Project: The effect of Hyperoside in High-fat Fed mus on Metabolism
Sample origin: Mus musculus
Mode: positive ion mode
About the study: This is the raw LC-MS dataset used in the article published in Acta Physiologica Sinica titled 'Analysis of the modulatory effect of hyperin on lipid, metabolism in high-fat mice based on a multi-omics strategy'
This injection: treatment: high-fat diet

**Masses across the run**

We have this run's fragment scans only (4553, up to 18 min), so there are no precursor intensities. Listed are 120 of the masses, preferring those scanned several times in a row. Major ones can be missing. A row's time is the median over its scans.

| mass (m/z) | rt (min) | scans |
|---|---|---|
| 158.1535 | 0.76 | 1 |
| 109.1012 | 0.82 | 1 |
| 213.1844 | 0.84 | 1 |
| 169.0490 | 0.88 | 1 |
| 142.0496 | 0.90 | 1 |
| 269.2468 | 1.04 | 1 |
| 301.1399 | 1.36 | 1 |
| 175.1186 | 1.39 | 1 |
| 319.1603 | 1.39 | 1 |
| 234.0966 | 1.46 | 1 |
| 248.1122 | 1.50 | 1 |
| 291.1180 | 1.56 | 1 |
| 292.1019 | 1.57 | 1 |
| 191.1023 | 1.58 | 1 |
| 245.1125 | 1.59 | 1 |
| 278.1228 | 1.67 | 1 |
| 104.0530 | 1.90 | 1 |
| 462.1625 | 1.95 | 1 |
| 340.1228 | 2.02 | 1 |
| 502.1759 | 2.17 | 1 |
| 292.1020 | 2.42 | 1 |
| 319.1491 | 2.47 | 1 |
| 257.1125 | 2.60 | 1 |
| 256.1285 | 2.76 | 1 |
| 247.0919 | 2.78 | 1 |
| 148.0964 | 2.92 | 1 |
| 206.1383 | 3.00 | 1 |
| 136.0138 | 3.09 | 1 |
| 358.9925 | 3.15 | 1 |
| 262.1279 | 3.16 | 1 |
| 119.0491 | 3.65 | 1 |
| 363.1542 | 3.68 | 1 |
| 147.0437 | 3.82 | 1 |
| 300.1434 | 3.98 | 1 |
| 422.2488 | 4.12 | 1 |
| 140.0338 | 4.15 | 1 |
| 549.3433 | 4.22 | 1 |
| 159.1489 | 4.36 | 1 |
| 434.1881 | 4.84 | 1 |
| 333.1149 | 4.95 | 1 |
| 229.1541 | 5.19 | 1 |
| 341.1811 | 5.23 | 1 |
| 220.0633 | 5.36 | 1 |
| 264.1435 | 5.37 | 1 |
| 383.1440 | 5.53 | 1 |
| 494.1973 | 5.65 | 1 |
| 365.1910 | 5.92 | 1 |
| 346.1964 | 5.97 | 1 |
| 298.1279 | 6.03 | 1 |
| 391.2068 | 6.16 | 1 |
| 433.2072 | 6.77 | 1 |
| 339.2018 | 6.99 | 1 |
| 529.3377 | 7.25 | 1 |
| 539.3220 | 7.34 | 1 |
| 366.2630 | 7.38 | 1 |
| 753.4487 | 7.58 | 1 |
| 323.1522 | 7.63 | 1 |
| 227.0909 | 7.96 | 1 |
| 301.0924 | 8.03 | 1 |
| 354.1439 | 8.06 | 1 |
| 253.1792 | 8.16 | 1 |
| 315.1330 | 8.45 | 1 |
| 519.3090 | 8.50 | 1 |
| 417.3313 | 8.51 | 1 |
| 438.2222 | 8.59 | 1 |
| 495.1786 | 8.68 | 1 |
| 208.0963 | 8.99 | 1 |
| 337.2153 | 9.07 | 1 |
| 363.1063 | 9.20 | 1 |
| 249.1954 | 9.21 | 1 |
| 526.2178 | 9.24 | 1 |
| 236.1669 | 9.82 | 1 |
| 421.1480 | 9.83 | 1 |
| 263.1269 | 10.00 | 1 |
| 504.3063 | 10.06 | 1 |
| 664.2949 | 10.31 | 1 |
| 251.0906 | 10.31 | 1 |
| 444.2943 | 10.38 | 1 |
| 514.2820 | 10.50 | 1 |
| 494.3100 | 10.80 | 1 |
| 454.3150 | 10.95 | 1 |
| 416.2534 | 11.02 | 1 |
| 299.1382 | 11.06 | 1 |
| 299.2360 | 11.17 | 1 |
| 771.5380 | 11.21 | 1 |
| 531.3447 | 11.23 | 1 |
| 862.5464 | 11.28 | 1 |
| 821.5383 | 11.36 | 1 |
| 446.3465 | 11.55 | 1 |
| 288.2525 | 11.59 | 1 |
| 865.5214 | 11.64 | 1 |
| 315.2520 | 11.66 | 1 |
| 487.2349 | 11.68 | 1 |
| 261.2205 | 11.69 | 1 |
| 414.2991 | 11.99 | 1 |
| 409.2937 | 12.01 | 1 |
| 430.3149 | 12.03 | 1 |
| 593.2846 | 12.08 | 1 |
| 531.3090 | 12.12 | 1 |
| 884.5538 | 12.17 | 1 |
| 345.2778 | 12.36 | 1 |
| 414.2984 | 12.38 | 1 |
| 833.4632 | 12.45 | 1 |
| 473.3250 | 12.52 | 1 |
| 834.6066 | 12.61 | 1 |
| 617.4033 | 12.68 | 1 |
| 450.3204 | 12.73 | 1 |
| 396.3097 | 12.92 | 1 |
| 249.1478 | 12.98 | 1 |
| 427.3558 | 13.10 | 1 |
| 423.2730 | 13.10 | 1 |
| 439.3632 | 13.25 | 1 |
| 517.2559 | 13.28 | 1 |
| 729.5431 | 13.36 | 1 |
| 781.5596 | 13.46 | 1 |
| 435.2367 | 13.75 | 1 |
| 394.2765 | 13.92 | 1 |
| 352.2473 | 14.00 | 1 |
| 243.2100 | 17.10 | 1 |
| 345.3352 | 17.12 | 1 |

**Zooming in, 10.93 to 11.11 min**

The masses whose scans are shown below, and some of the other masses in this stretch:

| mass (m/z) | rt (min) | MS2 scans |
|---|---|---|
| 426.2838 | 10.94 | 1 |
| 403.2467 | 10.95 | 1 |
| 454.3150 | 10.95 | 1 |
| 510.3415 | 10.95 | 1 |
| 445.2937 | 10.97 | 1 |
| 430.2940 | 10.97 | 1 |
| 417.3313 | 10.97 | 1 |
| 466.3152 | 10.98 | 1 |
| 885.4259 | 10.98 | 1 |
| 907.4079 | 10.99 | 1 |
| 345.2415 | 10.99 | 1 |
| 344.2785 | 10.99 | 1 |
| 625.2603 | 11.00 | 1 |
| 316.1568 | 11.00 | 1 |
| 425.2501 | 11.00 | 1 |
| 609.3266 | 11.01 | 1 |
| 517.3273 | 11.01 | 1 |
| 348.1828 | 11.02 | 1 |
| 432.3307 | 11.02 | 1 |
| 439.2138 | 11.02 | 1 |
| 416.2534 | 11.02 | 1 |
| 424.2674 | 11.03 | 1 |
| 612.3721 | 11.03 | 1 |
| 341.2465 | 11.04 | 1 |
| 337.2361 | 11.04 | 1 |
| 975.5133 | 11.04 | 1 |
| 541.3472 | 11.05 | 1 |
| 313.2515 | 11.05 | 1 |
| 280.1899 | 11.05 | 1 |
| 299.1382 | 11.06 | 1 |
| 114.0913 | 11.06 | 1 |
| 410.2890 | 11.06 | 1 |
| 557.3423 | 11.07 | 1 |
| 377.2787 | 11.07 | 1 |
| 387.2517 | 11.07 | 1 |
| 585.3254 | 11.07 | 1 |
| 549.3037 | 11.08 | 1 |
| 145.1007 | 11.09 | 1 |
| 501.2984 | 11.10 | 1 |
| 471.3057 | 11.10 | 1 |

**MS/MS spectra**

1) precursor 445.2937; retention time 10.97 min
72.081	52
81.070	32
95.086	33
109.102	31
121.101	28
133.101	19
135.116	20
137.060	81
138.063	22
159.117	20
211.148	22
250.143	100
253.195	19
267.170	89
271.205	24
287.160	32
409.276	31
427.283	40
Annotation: Fragments with one fitting formula: 159.117 C12H15+, 135.116 C10H15+, 133.101 C10H13+, 121.101 C9H13+, 95.086 C7H11+, 81.070 C6H9+.

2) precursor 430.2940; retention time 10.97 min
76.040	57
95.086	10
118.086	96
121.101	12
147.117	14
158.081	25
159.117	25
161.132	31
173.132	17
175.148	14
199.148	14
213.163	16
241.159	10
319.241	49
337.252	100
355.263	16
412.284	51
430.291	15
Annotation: Ion formula C26H40NO4+; adduct and structure open. Confidence 1.00.
Assigned peaks: m/z 76.040 C2H6NO2+ | m/z 95.086 C7H11+ | m/z 118.086 C5H12NO2+ | m/z 121.101 C9H13+ | m/z 147.117 C11H15+ | m/z 158.081 C7H12NO3+ | m/z 159.117 C12H15+ | m/z 161.132 C12H17+ | m/z 173.132 C13H17+ | m/z 175.148 C13H19+ | m/z 199.148 C15H19+ | m/z 213.163 C16H21+ | m/z 241.159 C17H21O+ | m/z 319.241 C24H31+ | m/z 337.252 C24H33O+ loss of C2H7NO3 | m/z 355.263 C24H35O2+ loss of C2H5NO2 | m/z 412.284 C26H38NO3+ loss of H2O | m/z 430.291 precursor

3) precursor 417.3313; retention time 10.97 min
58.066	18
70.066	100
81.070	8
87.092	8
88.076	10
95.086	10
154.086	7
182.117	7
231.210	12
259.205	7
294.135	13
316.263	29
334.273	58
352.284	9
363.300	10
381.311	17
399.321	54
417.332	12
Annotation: Losses from the precursor: H2O to 399.321, 2 H2O to 381.311, 3 H2O to 363.300. Fragments with one fitting formula: 154.086 C8H12NO2+, 95.086 C7H11+, 88.076 C4H10NO+, 87.092 C4H11N2+, 81.070 C6H9+.

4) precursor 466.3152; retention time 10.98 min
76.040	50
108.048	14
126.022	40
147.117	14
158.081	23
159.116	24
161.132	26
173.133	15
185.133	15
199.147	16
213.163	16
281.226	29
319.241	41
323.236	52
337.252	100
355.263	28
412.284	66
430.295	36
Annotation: glycohyocholic acid, CC(CCC(=O)NCC(=O)O)C1CCC2C3C(O)C(O)C4CC(O)CCC4(C)C3CCC12C or a close isomer (C26H43NO6, [M+H]+). Confidence 0.93. Likely class: Steroids and steroid derivatives.
Assigned peaks: m/z 76.040 C2H6NO2+ | m/z 147.117 C11H15+ | m/z 158.081 C7H12NO3+ | m/z 159.116 C12H15+ | m/z 161.132 C12H17+ | m/z 173.133 C13H17+ | m/z 185.133 C14H17+ | m/z 199.147 C15H19+ | m/z 213.163 C16H21+ | m/z 319.241 C24H31+ | m/z 323.236 C23H31O+ | m/z 337.252 C24H33O+ | m/z 355.263 C24H35O2+ | m/z 412.284 C26H38NO3+ loss of 3 H2O | m/z 430.295 C26H40NO4+ loss of 2 H2O
Possible structures for C26H43NO6 [M+H]+ (probability): 0.33 glycohyocholic acid, CC(CCC(=O)NCC(=O)O)C1CCC2C3C(O)C(O)C4CC(O)CCC4(C)C3CCC12C | 0.67 something else

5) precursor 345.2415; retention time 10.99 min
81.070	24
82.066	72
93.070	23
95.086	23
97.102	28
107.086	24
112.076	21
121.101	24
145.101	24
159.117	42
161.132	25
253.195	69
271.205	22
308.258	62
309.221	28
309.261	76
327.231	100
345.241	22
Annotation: Ion formula C22H33O3+; adduct and structure open. Confidence 1.00.
Assigned peaks: m/z 81.070 C6H9+ | m/z 93.070 C7H9+ | m/z 95.086 C7H11+ | m/z 97.102 C7H13+ | m/z 107.086 C8H11+ | m/z 121.101 C9H13+ | m/z 145.101 C11H13+ | m/z 159.117 C12H15+ | m/z 161.132 C12H17+ | m/z 253.195 C19H25+ loss of C3H8O3 | m/z 271.205 C19H27O+ loss of C3H6O2 | m/z 309.221 C22H29O+ loss of 2 H2O | m/z 327.231 C22H31O2+ loss of H2O | m/z 345.241 precursor

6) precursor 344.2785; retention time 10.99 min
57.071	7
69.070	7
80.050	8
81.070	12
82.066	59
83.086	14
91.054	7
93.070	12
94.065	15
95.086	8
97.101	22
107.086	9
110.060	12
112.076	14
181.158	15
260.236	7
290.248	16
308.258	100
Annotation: Ion formula C19H38NO4+; adduct and structure open. Confidence 0.99.
Assigned peaks: m/z 57.071 C4H9+ | m/z 69.070 C5H9+ | m/z 80.050 C5H6N+ | m/z 81.070 C6H9+ | m/z 82.066 C5H8N+ | m/z 83.086 C6H11+ | m/z 91.054 C7H7+ | m/z 93.070 C7H9+ | m/z 94.065 C6H8N+ | m/z 95.086 C7H11+ | m/z 97.101 C7H13+ | m/z 107.086 C8H11+ | m/z 110.060 C6H8NO+ | m/z 112.076 C6H10NO+ | m/z 181.158 C12H21O+ | m/z 260.236 C18H30N+ | m/z 290.248 C19H32NO+ loss of 3 H2O | m/z 308.258 C19H34NO2+ loss of 2 H2O

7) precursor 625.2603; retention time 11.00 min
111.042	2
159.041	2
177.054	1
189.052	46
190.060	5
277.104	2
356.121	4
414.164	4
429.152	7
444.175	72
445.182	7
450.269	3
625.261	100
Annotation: No confident match or formula.

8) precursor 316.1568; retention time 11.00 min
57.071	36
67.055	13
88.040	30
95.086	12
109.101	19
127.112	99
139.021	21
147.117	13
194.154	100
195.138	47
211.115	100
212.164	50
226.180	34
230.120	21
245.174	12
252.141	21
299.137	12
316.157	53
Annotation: Ion formula C15H26NO4S+; adduct and structure open. Confidence 0.96.
Assigned peaks: m/z 57.071 C4H9+ | m/z 67.055 C5H7+ | m/z 88.040 C3H6NO2+ | m/z 95.086 C7H11+ | m/z 109.101 C8H13+ | m/z 127.112 C8H15O+ | m/z 139.021 C7H7OS+ | m/z 147.117 C11H15+ | m/z 194.154 C12H20NO+ | m/z 195.138 C12H19O2+ | m/z 211.115 C12H19OS+ | m/z 212.164 C12H22NO2+ | m/z 226.180 C13H24NO2+ loss of C2H2O2S | m/z 230.120 C11H20NO2S+ loss of C4H6O2 | m/z 245.174 C13H25O4+ loss of C2HNS | m/z 252.141 C14H22NOS+ loss of CH2O2 + H2O | m/z 316.157 precursor

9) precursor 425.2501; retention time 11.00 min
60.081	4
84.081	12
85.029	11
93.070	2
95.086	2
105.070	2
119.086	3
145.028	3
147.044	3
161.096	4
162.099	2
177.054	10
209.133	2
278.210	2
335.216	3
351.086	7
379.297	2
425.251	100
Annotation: Fragments with one fitting formula: 119.086 C9H11+, 105.070 C8H9+, 95.086 C7H11+, 93.070 C7H9+, 85.029 C4H5O2+, 84.081 C5H10N+. Possible markers: 85.029 (the acylcarnitine marker), 84.081 (lysine or pipecolate immonium).

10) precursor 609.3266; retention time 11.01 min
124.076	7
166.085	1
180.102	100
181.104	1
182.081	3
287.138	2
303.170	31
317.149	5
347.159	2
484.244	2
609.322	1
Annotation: Best ion formula, uncertain: C33H45N4O7+. Confidence 0.87.
Assigned peaks: m/z 124.076 C7H10NO+ | m/z 180.102 C10H14NO2+ | m/z 303.170 C17H23N2O3+ | m/z 317.149 C17H21N2O4+ | m/z 609.322 precursor

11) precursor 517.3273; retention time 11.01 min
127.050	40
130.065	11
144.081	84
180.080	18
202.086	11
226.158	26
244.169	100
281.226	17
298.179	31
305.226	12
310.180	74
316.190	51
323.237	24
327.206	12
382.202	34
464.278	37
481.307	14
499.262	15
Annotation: Losses from the precursor: 2 H2O to 481.307. Fragments with one fitting formula: 144.081 C10H10N+, 130.065 C9H8N+, 127.050 C5H7N2O2+.

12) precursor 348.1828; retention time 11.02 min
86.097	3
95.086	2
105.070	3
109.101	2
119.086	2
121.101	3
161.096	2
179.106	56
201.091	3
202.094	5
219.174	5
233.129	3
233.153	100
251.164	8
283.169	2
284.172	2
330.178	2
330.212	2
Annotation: Ranked ion formulas (unconfirmed): C16H30NO5S+ 0.39.

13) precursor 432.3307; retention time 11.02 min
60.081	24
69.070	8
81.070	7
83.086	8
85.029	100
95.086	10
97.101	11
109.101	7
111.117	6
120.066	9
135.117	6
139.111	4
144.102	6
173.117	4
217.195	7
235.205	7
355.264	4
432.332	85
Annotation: acylcarnitine; CAR 16:0;O2; C23H45NO6; [M+H]+.
Assigned peaks: m/z 60.081 C3H10N+ | m/z 69.070 C5H9+ | m/z 81.070 C6H9+ | m/z 83.086 C6H11+ | m/z 85.029 C4H5O2+ | m/z 95.086 C7H11+ | m/z 97.101 C7H13+ | m/z 109.101 C8H13+ | m/z 111.117 C8H15+ | m/z 120.066 C4H10NO3+ | m/z 135.117 C10H15+ | m/z 139.111 C9H15O+ | m/z 144.102 C7H14NO2+ | m/z 217.195 C16H25+ | m/z 235.205 C16H27O+ | m/z 432.332 precursor

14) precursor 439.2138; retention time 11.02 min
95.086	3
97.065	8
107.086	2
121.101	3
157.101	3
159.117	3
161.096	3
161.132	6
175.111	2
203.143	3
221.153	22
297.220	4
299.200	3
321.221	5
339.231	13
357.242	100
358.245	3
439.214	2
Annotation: Best ion formula, uncertain: C23H35O6S+. Confidence 0.53.
Assigned peaks: m/z 97.065 C6H9O+ | m/z 161.132 C12H17+ | m/z 221.153 C14H21O2+ | m/z 297.220 C21H29O+ | m/z 339.231 C23H31O2+ | m/z 357.242 C23H33O3+ loss of H2O3S | m/z 439.214 precursor

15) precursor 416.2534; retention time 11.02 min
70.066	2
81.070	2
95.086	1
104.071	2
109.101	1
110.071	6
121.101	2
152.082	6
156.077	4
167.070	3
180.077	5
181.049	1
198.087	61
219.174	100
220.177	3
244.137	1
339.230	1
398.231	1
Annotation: Likely formula C23H33N3O4 ([M+H]+, ion C23H34N3O4+). Confidence 0.79.
Assigned peaks: m/z 110.071 C5H8N3+ | m/z 152.082 C7H10N3O+ | m/z 180.077 C8H10N3O2+ | m/z 198.087 C8H12N3O3+ | m/z 219.174 C15H23O+
Possible structures for C23H33N3O4 [M+H]+ (probability): 0.11 CC(=O)NC(Cc1cncn1Cc1cc(C(C)(C)C)c(O)c(C(C)(C)C)c1)C(=O)O (in silico) | 0.04 CC(=O)NC(Cc1cn(Cc2cc(C(C)(C)C)c(O)c(C(C)(C)C)c2)cn1)C(=O)O (in silico) | 0.85 something else

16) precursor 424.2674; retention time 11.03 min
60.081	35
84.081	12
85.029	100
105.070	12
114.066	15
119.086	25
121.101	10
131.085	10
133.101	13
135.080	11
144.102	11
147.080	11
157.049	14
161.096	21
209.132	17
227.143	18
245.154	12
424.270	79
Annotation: Lipid: CAR 16:4;O2 (C23H37NO6, [M+H]+).
Assigned peaks: m/z 60.081 C3H10N+ | m/z 84.081 C5H10N+ | m/z 85.029 C4H5O2+ | m/z 105.070 C8H9+ | m/z 119.086 C9H11+ | m/z 121.101 C9H13+ | m/z 131.085 C10H11+ | m/z 133.101 C10H13+ | m/z 135.080 C9H11O+ | m/z 144.102 C7H14NO2+ | m/z 147.080 C10H11O+ | m/z 157.049 C7H9O4+ | m/z 161.096 C11H13O+ | m/z 209.132 C16H17+ | m/z 227.143 C16H19O+ | m/z 245.154 C16H21O2+ | m/z 424.270 precursor

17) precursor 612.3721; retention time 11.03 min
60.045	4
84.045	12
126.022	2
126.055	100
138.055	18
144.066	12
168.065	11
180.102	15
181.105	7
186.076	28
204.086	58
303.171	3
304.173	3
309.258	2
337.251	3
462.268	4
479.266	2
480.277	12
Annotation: Likely formula C32H53NO10 ([M+H]+, ion C32H54NO10+). Confidence 0.96. Likely class: Steroids and steroid derivatives.
Assigned peaks: m/z 60.045 C2H6NO+ | m/z 84.045 C4H6NO+ | m/z 126.055 C6H8NO2+ | m/z 138.055 C7H8NO2+ | m/z 144.066 C6H10NO3+ | m/z 168.065 C8H10NO3+ | m/z 180.102 C10H14NO2+ | m/z 186.076 C8H12NO4+ | m/z 204.086 C8H14NO5+
Possible structures for C32H53NO10 [M+H]+ (probability): 0.17 CC(=O)NC1C(OC2CCC3(C)C(C2)C(O)C(O)C2C4CCC(C(C)CCC(=O)O)C4(C)CCC23)OC(CO)C(O)C1O | 0.11 CC(=O)NC1C(OC2CCC3(C)C(C2)CC(O)C2C3CC(O)C3(C)C(C(C)CCC(=O)O)CCC23)OC(CO)C(O)C1O | 0.06 CC(=O)NC1C(OC2C(O)C3C4CCC(C(C)CCC(=O)O)C4(C)CCC3C3(C)CCC(O)CC23)OC(CO)C(O)C1O (in silico) | 0.66 something else

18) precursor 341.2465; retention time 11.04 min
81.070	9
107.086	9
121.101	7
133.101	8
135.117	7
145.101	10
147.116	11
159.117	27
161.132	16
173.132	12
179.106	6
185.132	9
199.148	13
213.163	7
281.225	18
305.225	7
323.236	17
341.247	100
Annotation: Ion formula C23H33O2+; adduct and structure open. Confidence 1.00.
Assigned peaks: m/z 81.070 C6H9+ | m/z 107.086 C8H11+ | m/z 121.101 C9H13+ | m/z 133.101 C10H13+ | m/z 135.117 C10H15+ | m/z 145.101 C11H13+ | m/z 147.116 C11H15+ | m/z 159.117 C12H15+ | m/z 161.132 C12H17+ | m/z 173.132 C13H17+ | m/z 179.106 C11H15O2+ | m/z 185.132 C14H17+ | m/z 199.148 C15H19+ | m/z 213.163 C16H21+ | m/z 281.225 C21H29+ loss of C2H4O2 | m/z 305.225 C23H29+ loss of 2 H2O | m/z 323.236 C23H31O+ loss of H2O | m/z 341.247 precursor

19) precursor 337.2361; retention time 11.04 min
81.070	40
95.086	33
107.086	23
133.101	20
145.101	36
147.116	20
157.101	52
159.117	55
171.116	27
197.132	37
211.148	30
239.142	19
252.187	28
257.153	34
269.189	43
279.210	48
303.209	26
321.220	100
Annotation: Best ion formula, uncertain: C20H33O4+. Confidence 0.54.
Assigned peaks: m/z 81.070 C6H9+ | m/z 95.086 C7H11+ | m/z 107.086 C8H11+ | m/z 133.101 C10H13+ | m/z 145.101 C11H13+ | m/z 147.116 C11H15+ | m/z 157.101 C12H13+ | m/z 159.117 C12H15+ | m/z 171.116 C13H15+ | m/z 239.142 C17H19O+ | m/z 252.187 C19H24+• | m/z 257.153 C17H21O2+ | m/z 269.189 C19H25O+

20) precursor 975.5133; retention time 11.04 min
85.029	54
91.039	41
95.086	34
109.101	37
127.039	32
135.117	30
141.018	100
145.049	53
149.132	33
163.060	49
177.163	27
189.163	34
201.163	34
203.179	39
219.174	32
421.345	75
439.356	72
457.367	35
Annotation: Ion formula C48H79O20+; adduct and structure open. Confidence 1.00.
Assigned peaks: m/z 85.029 C4H5O2+ | m/z 91.039 C3H7O3+ | m/z 95.086 C7H11+ | m/z 109.101 C8H13+ | m/z 127.039 C6H7O3+ | m/z 135.117 C10H15+ | m/z 141.018 C6H5O4+ | m/z 145.049 C6H9O4+ | m/z 149.132 C11H17+ | m/z 163.060 C6H11O5+ | m/z 177.163 C13H21+ | m/z 189.163 C14H21+ | m/z 201.163 C15H21+ | m/z 203.179 C15H23+ | m/z 219.174 C15H23O+ | m/z 421.345 C30H45O+ | m/z 439.356 C30H47O2+ | m/z 457.367 C30H49O3+

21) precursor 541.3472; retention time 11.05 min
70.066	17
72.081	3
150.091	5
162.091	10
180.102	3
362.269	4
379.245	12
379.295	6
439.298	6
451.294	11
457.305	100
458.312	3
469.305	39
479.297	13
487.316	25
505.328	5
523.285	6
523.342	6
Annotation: Ranked ion formulas (unconfirmed): C28H49N2O8+ 0.39. Losses from the precursor: 3 H2O to 487.316.

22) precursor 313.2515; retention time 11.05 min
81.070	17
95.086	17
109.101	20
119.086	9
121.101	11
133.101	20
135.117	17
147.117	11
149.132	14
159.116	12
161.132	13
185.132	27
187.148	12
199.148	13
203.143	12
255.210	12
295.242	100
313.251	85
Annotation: Ion formula C22H33O+; adduct and structure open. Confidence 1.00. Likely class: Steroids and steroid derivatives.
Assigned peaks: m/z 81.070 C6H9+ | m/z 95.086 C7H11+ | m/z 109.101 C8H13+ | m/z 119.086 C9H11+ | m/z 121.101 C9H13+ | m/z 133.101 C10H13+ | m/z 135.117 C10H15+ | m/z 147.117 C11H15+ | m/z 149.132 C11H17+ | m/z 159.116 C12H15+ | m/z 161.132 C12H17+ | m/z 185.132 C14H17+ | m/z 187.148 C14H19+ | m/z 199.148 C15H19+ | m/z 203.143 C14H19O+ | m/z 255.210 C19H27+ loss of C3H6O | m/z 295.242 C22H31+ loss of H2O | m/z 313.251 precursor

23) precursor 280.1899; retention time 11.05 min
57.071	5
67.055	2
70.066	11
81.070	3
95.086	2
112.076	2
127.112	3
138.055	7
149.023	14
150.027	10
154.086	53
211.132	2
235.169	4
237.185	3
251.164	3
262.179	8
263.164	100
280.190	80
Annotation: Ion formula C16H26NO3+; adduct and structure open. Confidence 1.00.
Assigned peaks: m/z 57.071 C4H9+ | m/z 70.066 C4H8N+ | m/z 138.055 C7H8NO2+ | m/z 149.023 C8H5O3+ | m/z 154.086 C8H12NO2+ | m/z 262.179 C16H24NO2+ loss of H2O | m/z 263.164 C16H23O3+ loss of NH3 | m/z 280.190 precursor

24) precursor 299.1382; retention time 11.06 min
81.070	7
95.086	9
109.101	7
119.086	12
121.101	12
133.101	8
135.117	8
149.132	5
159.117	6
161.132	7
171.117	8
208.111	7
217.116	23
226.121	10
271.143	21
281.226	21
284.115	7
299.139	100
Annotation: Best ion formula, uncertain: C17H19N2O3+. This spectrum alone may not be enough to confirm it. Confidence 0.68.
Assigned peaks: m/z 81.070 C6H9+ | m/z 95.086 C7H11+ | m/z 109.101 C8H13+ | m/z 119.086 C9H11+ | m/z 121.101 C9H13+ | m/z 133.101 C10H13+ | m/z 135.117 C10H15+ | m/z 159.117 C12H15+ | m/z 171.117 C13H15+ | m/z 208.111 C15H14N+ loss of C2H5NO3 | m/z 271.143 C16H19N2O2+ loss of CO | m/z 284.115 C16H16N2O3+• | m/z 299.139 precursor

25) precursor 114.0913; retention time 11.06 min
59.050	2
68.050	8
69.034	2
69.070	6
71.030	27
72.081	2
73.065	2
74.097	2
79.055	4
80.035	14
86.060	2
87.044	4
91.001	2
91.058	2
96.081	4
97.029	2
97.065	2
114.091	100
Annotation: Likely formula C6H11NO ([M+H]+, ion C6H12NO+).

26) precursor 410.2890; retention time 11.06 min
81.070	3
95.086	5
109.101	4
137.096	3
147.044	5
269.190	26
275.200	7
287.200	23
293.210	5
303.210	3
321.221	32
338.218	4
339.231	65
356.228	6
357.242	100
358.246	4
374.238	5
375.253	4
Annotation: Likely formula C23H36O5 ([M+NH4]+, ion C23H40NO5+). Confidence 0.87. Likely class: Steroids and steroid derivatives.
Assigned peaks: m/z 95.086 C7H11+ | m/z 147.044 C9H7O2+ | m/z 275.200 C18H27O2+ | m/z 321.221 C23H29O+ | m/z 339.231 C23H31O2+ | m/z 357.242 C23H33O3+ loss of 2 H2O + NH3 | m/z 375.253 C23H35O4+ loss of H2O + NH3
Possible structures for C23H36O5 [M+NH4]+ (probability): 0.37 CC(CC(=O)O)C1CCC2C3C(O)CC4CC(=O)CCC4(C)C3CC(O)C12C | 0.07 CC12CCC(=O)CC1CC(O)C1C2CC(O)C2(C)C(CCCC(=O)O)CCC12 | 0.06 CC(CCC(=O)O)C1CCC2C3C(O)CC4CC(O)CCC4(C)C3CC3OC312 | 0.04 20,22-dihydrodigoxigenin, CC12CCC(O)CC1CCC1C2CC(O)C2(C)C(C3COC(=O)C3)CCC12O | 0.46 something else

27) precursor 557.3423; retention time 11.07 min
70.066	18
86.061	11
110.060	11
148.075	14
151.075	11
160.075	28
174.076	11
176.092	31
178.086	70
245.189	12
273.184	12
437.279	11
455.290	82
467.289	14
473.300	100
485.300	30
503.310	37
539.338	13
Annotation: Likely formula C28H48N2O9 ([M+H]+, ion C28H49N2O9+). Confidence 0.70.
Assigned peaks: m/z 70.066 C4H8N+ | m/z 86.061 C4H8NO+ | m/z 110.060 C6H8NO+ | m/z 148.075 C9H10NO+ | m/z 151.075 C9H11O2+ | m/z 160.075 C10H10NO+ | m/z 174.076 C7H12NO4+ | m/z 176.092 C7H14NO4+ | m/z 178.086 C10H12NO2+ | m/z 245.189 C17H25O+ | m/z 273.184 C18H25O2+ | m/z 437.279 C27H37N2O3+ | m/z 455.290 C27H39N2O4+ | m/z 467.289 C28H39N2O4+ | m/z 473.300 C27H41N2O5+ | m/z 485.300 C28H41N2O5+ | m/z 503.310 C28H43N2O6+ loss of 3 H2O

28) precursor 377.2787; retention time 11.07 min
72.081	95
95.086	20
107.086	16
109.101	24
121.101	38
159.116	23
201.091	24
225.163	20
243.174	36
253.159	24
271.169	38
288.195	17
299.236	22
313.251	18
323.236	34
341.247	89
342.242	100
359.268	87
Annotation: Ion formula C22H37N2O3+; adduct and structure open. Confidence 0.99.
Assigned peaks: m/z 72.081 C4H10N+ | m/z 95.086 C7H11+ | m/z 107.086 C8H11+ | m/z 109.101 C8H13+ | m/z 121.101 C9H13+ | m/z 159.116 C12H15+ | m/z 201.091 C13H13O2+ | m/z 243.174 C17H23O+ | m/z 288.195 C18H26NO2+ loss of C4H11NO | m/z 299.236 C21H31O+ loss of CH6N2O2 | m/z 342.242 C22H32NO2+ loss of H2O + NH3 | m/z 359.268 C22H35N2O2+ loss of H2O

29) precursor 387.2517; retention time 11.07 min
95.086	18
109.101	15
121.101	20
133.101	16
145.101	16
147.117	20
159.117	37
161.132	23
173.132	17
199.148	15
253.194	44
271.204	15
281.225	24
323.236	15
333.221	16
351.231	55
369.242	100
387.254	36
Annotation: Ion formula C24H35O4+; adduct and structure open. Confidence 1.00. Likely class: Steroids and steroid derivatives.
Assigned peaks: m/z 95.086 C7H11+ | m/z 109.101 C8H13+ | m/z 121.101 C9H13+ | m/z 133.101 C10H13+ | m/z 145.101 C11H13+ | m/z 147.117 C11H15+ | m/z 159.117 C12H15+ | m/z 161.132 C12H17+ | m/z 173.132 C13H17+ | m/z 199.148 C15H19+ | m/z 253.194 C19H25+ | m/z 271.204 C19H27O+ | m/z 281.225 C21H29+ | m/z 323.236 C23H31O+ loss of CH2O2 + H2O | m/z 333.221 C24H29O+ loss of 3 H2O | m/z 351.231 C24H31O2+ loss of 2 H2O | m/z 369.242 C24H33O3+ loss of H2O | m/z 387.254 precursor

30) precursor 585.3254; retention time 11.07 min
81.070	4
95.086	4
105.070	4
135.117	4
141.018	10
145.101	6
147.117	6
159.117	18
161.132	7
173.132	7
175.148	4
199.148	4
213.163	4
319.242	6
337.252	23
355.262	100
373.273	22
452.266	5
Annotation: Likely formula C30H48O11 ([M+H]+, ion C30H49O11+). Confidence 0.71. Likely class: Steroids and steroid derivatives.
Assigned peaks: m/z 81.070 C6H9+ | m/z 141.018 C6H5O4+ | m/z 145.101 C11H13+ | m/z 147.117 C11H15+ | m/z 159.117 C12H15+ | m/z 161.132 C12H17+ | m/z 173.132 C13H17+ | m/z 319.242 C24H31+ | m/z 355.262 C24H35O2+ | m/z 373.273 C24H37O3+
Possible structures for C30H48O11 [M+H]+ (probability): 0.08 hyocholate 6-O-(beta-glucuronate), CC(CCC(=O)O)C1CCC2C3C(O)C(OC4OC(C(=O)O)C(O)C(O)C4O)C4CC(O)CCC4(C)C3CCC12C | 0.06 CC(CCC(=O)O)C1CCC2C3C(OC4OC(C(=O)O)C(O)C(O)C4O)C(O)C4CC(O)CCC4(C)C3CCC12C | 0.86 something else

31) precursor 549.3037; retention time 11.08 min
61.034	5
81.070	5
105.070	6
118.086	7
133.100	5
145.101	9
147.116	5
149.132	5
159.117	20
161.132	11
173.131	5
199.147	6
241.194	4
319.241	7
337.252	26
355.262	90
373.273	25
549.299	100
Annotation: Elutes with scan 30, and the two masses fit one molecule, C30H48O11, as [M+H]+ there and [M+H-2H2O]+ here. Going by this scan only: Losses from the precursor: C6H8O6 to 373.273. Fragments with one fitting formula: 161.132 C12H17+, 159.117 C12H15+, 149.132 C11H17+, 145.101 C11H13+, 118.086 C5H12NO2+, 105.070 C8H9+, 81.070 C6H9+.

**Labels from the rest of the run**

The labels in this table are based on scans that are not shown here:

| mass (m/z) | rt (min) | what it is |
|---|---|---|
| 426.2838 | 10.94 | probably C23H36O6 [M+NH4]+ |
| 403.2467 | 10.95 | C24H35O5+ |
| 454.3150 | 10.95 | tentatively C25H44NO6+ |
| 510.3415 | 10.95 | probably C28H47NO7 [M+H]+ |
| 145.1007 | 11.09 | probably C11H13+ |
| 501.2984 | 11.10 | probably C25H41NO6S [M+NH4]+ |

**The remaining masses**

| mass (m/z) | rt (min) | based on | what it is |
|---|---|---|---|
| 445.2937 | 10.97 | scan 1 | not assigned |
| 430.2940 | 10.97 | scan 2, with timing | probably [M+H-2H2O]+ of the molecule that gives 466.3152 (glycohyocholic acid or an isomer) |
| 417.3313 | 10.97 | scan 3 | not assigned |
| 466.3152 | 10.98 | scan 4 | glycohyocholic acid or an isomer, C26H43NO6 [M+H]+ |
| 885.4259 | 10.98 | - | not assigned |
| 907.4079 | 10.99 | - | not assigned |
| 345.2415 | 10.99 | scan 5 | C22H33O3+ |
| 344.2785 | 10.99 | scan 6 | C19H38NO4+ |
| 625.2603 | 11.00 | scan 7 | not assigned |
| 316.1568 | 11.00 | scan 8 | C15H26NO4S+ |
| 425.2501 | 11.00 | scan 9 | not assigned |
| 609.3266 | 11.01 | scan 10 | tentatively C33H45N4O7+ |
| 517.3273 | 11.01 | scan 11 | not assigned |
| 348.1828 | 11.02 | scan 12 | not assigned |
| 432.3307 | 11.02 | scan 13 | CAR 16:0;O2, C23H45NO6 [M+H]+ |
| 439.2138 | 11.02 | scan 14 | tentatively C23H35O6S+ |
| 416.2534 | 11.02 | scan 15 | probably C23H33N3O4 [M+H]+ |
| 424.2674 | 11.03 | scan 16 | CAR 16:4;O2, C23H37NO6 [M+H]+ |
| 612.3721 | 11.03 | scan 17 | probably C32H53NO10 [M+H]+ |
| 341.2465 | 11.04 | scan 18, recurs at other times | C23H33O2+ (perhaps background, or a peak's tail) |
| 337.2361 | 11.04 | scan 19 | tentatively C20H33O4+ |
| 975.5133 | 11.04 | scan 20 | C48H79O20+ |
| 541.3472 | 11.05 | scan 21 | not assigned |
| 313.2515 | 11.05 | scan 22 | C22H33O+ |
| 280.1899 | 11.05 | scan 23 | C16H26NO3+ |
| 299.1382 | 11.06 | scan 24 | tentatively C17H19N2O3+ |
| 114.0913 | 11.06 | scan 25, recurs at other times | probably C6H11NO [M+H]+ (perhaps background, or a peak's tail) |
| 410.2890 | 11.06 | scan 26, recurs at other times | probably C23H36O5 [M+NH4]+ (perhaps background, or a peak's tail) |
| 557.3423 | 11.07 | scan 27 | probably C28H48N2O9 [M+H]+ |
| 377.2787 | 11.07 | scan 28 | C22H37N2O3+ |
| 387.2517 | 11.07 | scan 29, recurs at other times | C24H35O4+ (perhaps background, or a peak's tail) |
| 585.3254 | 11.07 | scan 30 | probably C30H48O11 [M+H]+ |
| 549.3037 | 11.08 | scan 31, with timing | probably [M+H-2H2O]+ of the molecule that gives 585.3254 (C30H48O11) |
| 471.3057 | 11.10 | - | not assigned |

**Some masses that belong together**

- At 10.98 min, 2 masses probably come from one molecule, glycohyocholic acid or an isomer (C26H43NO6): 466.3152 [M+H]+ and 430.2940 [M+H-2H2O]+.
- At 11.07 min, 2 masses probably come from one molecule, C30H48O11: 585.3254 [M+H]+ and 549.3037 [M+H-2H2O]+.